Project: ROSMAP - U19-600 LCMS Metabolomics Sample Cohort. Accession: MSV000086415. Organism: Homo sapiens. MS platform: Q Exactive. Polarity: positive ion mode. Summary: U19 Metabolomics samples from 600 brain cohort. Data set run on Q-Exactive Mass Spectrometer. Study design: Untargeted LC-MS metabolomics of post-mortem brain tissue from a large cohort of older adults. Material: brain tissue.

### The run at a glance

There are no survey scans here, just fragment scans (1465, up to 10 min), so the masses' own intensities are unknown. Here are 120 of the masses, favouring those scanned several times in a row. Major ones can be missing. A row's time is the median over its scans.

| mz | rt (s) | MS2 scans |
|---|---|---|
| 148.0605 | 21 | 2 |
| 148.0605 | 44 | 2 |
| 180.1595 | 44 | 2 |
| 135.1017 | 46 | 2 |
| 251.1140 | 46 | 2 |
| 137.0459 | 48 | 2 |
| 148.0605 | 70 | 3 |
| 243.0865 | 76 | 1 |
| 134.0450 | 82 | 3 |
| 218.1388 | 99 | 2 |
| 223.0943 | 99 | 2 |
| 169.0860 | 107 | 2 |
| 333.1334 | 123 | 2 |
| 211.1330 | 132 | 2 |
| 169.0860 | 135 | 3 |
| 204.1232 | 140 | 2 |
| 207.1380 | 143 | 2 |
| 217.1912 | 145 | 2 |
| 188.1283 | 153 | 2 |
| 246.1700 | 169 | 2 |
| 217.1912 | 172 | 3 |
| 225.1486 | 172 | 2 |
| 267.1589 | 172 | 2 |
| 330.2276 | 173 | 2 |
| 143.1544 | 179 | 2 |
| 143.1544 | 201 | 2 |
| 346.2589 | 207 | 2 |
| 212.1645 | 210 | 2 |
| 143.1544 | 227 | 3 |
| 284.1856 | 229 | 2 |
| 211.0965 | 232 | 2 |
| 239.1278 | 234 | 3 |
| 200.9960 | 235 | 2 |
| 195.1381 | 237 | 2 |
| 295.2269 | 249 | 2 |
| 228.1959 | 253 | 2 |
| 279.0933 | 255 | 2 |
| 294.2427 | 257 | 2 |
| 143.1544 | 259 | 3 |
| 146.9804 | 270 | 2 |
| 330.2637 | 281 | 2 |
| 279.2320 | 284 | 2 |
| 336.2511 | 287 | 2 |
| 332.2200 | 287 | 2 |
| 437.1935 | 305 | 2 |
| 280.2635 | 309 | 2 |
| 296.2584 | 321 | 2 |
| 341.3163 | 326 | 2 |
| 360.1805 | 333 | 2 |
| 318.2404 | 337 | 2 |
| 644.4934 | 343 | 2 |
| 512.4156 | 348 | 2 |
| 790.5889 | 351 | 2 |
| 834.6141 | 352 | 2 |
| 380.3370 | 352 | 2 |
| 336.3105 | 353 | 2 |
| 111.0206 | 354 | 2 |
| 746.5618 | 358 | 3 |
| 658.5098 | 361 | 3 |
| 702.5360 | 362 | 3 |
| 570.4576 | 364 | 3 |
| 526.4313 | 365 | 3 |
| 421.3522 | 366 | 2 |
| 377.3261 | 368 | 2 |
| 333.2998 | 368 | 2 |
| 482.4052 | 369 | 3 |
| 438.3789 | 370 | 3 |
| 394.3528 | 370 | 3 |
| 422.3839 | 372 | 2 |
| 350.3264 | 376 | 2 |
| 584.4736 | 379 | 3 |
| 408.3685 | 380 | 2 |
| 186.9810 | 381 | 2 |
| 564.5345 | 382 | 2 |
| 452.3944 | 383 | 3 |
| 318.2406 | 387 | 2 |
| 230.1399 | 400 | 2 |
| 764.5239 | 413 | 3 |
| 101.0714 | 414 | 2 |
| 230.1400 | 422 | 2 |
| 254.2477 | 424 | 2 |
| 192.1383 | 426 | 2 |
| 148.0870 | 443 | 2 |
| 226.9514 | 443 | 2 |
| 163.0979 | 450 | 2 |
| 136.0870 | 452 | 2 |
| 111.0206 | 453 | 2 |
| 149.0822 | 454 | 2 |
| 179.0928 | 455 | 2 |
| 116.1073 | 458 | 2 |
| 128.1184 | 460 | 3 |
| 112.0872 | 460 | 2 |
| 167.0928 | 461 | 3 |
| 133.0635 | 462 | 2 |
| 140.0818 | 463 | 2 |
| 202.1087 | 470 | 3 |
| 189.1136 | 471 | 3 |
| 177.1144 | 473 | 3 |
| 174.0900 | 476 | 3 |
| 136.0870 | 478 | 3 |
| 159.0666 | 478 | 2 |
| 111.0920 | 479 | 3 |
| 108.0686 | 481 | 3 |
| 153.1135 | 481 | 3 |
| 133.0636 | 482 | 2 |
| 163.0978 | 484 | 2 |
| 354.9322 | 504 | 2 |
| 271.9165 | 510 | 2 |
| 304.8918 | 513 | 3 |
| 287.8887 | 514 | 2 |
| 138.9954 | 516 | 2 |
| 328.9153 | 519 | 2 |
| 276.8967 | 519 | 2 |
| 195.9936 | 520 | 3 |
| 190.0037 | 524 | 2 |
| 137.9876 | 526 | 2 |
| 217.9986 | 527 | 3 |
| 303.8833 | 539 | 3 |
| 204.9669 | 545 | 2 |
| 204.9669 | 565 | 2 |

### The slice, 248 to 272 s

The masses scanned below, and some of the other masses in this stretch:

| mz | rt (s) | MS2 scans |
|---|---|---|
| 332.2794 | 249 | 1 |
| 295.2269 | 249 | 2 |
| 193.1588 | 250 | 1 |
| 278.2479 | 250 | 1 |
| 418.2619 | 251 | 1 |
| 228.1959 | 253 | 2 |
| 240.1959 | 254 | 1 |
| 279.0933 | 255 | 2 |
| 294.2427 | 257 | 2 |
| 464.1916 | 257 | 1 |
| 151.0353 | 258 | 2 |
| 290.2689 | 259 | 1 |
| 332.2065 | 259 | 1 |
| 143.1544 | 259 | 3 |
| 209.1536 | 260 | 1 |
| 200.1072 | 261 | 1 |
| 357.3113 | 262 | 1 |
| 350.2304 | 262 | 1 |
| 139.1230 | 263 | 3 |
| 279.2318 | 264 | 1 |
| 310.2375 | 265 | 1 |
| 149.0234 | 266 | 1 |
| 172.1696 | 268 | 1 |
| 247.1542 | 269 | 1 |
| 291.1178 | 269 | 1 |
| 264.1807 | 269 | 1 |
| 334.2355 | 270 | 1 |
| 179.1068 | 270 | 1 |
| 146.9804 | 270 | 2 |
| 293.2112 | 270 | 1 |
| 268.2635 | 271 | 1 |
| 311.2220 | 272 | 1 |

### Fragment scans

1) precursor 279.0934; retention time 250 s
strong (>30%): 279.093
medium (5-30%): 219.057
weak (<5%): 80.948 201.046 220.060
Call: Ion formula probably C18H16OP+.

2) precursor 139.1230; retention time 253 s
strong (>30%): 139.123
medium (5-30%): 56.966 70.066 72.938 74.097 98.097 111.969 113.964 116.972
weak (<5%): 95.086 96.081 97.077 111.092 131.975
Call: Ion formula probably C8H15N2+. This spectrum alone may not be enough to confirm it.
Fragment ions:
- 139.123: precursor
- 111.092: C6H11N2+
- 98.097: C6H12N+
- 97.077: C5H9N2+
- 96.081: C6H10N+
- 95.086: C7H11+
- 74.097: C4H12N+
- 70.066: C4H8N+

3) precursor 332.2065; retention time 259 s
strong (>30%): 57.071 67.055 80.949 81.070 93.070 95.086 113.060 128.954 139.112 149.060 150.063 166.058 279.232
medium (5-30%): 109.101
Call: Fragments with one fitting formula: 139.112 C9H15O+, 113.060 C6H9O2+, 109.101 C8H13+, 95.086 C7H11+, 93.070 C7H9+, 81.070 C6H9+. Formula: undetermined. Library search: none.

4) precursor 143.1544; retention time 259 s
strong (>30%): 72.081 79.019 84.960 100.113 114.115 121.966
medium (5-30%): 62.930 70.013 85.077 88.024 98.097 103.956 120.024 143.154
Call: Ion C8H19N2+, likely [M+H]+ of C8H18N2; structure open.
Fragment ions:
- 143.154: precursor
- 100.113: C6H14N+
- 98.097: C6H12N+
- 85.077: C4H9N2+
- 72.081: C4H10N+

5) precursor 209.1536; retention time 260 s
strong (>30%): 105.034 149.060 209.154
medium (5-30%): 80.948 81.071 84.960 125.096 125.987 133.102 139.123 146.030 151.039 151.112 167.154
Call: Ion formula probably C13H21O2+. Much of the strong signal is not assigned to this ion.

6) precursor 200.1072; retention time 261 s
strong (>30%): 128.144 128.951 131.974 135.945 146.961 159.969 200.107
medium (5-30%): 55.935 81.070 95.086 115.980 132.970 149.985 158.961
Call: Ion formula probably C13H14NO+. This spectrum alone may not be enough to confirm it. Much of the strong signal is not assigned to this ion.

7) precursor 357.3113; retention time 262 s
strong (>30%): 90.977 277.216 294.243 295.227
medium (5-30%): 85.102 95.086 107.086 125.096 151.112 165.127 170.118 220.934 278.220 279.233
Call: Ion formula probably C20H41N2O3+. Another ion of the same compound would help confirm this.
Fragment ions:
- 294.243: C18H32NO2+
- 279.233: C18H31O2+
- 170.118: C9H16NO2+
- 165.127: C11H17O+
- 151.112: C10H15O+
- 125.096: C8H13O+
- 107.086: C8H11+
- 95.086: C7H11+
- 85.102: C6H13+

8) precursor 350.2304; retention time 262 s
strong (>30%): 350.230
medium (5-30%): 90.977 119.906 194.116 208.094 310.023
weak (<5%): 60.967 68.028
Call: The ion is C18H33NNaO4+. A better scan would help confirm this.

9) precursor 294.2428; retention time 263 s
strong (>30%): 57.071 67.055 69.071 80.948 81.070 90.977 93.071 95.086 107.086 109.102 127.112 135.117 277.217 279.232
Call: Ion formula probably C18H32NO2+.
Fragment ions:
- 277.217: C18H29O2+
- 135.117: C10H15+
- 127.112: C8H15O+
- 109.102: C8H13+
- 107.086: C8H11+
- 95.086: C7H11+
- 93.071: C7H9+
- 81.070: C6H9+
- 69.071: C5H9+
- 67.055: C5H7+
- 57.071: C4H9+

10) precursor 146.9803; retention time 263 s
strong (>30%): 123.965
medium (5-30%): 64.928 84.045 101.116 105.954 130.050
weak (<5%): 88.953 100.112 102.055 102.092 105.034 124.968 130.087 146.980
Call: Likely inorganic or metal-containing ion.

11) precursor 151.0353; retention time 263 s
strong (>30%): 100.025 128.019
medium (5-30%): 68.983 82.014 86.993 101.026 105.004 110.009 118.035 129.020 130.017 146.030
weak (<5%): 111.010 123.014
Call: Probably not a sample metabolite as such: magnesium adduct ion, MgC5H7N2O2+.

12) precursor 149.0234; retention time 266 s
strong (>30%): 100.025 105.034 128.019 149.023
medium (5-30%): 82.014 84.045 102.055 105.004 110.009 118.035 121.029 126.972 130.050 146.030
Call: The ion is C8H5O3+.

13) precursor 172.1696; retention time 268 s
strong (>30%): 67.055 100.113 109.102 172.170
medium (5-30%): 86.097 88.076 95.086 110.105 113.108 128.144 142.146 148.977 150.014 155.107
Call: Ion C10H22NO+, likely [M+H]+ of C10H21NO; structure open.
Fragment ions:
- 172.170: precursor
- 128.144: C8H18N+
- 109.102: C8H13+
- 100.113: C6H14N+
- 95.086: C7H11+
- 88.076: C4H10NO+
- 86.097: C5H12N+
- 67.055: C5H7+

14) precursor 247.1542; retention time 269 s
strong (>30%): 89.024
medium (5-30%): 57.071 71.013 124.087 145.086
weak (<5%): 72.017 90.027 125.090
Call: Tentatively dibutyl (s)-malate, CCCCOC(=O)CC(O)C(=O)OCCCC (C12H22O5, [M+H]+). Likely class: Hydroxy acids and derivatives.
Possible structures for C12H22O5 [M+H]+ (probability):
- dibutyl (s)-malate, CCCCOC(=O)CC(O)C(=O)OCCCC (0.67)
- none of these (0.33)
Fragment ions:
- 145.086: C7H13O3+
- 89.024: C3H5O3+
- 71.013: C3H3O2+
- 57.071: C4H9+

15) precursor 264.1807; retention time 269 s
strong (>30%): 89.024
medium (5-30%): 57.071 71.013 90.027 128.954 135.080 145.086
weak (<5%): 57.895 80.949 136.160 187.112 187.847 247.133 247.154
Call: Elutes with scan 14, and the two masses fit one molecule, C12H22O5, as [M+H]+ there and [M+NH4]+ here. [M+NH4]+ of C12H22O5, probably dibutyl (s)-malate, CCCCOC(=O)CC(O)C(=O)OCCCC.
Possible structures for C12H22O5 [M+NH4]+ (probability):
- dibutyl (s)-malate, CCCCOC(=O)CC(O)C(=O)OCCCC (0.73)
- none of these (0.27)
Fragment ions:
- 145.086: C7H13O3+
- 135.080: C9H11O+
- 89.024: C3H5O3+
- 71.013: C3H3O2+
- 57.071: C4H9+ (piece *CCCC)

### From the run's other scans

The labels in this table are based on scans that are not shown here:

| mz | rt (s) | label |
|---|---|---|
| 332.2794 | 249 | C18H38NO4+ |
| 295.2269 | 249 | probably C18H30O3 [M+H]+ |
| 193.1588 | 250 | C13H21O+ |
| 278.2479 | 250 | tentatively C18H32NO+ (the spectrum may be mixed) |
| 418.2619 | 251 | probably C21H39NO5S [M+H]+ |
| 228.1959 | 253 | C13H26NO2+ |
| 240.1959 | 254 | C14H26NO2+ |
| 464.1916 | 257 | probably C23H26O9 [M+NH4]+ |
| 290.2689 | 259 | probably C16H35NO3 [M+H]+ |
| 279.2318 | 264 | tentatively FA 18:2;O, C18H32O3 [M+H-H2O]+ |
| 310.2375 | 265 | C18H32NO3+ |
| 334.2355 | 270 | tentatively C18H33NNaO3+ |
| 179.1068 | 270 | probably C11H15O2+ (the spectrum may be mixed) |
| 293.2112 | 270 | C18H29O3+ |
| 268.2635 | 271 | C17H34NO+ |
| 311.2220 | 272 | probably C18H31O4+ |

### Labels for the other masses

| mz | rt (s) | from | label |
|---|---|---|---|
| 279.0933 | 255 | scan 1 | tentatively C18H16OP+ |
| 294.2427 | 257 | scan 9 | tentatively C18H32NO2+ |
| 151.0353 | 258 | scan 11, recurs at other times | probably a magnesium adduct ion (perhaps background, or a peak's tail) |
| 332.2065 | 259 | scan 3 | unlabelled |
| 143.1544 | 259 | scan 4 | probably C8H18N2 [M+H]+ |
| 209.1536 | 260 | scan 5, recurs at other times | tentatively C13H21O2+ (the spectrum may be mixed) (perhaps background, or a peak's tail) |
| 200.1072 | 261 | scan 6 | tentatively C13H14NO+ (the spectrum may be mixed) |
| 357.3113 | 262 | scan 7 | tentatively C20H41N2O3+ |
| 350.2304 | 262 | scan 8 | probably C18H33NNaO4+ |
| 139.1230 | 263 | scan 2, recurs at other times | tentatively C8H15N2+ (perhaps background, or a peak's tail) |
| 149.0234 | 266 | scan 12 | probably C8H5O3+ |
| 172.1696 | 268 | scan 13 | probably C10H21NO [M+H]+ |
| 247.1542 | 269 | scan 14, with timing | probably [M+H]+ of the molecule that gives 264.1807 (likely dibutyl (s)-malate), usually a lab contaminant |
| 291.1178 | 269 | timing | probably [M+2Na-H]+ of the molecule that gives 264.1807 (likely dibutyl (s)-malate), usually a lab contaminant |
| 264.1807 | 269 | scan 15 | likely dibutyl (s)-malate, C12H22O5 [M+NH4]+, usually a lab contaminant |
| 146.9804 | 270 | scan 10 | probably an inorganic or metal-containing ion |

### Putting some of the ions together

- At 269 s, 3 masses probably come from one molecule, likely dibutyl (s)-malate (C12H22O5), usually a lab contaminant: 264.1807 [M+NH4]+, 247.1542 [M+H]+ and 291.1178 [M+2Na-H]+.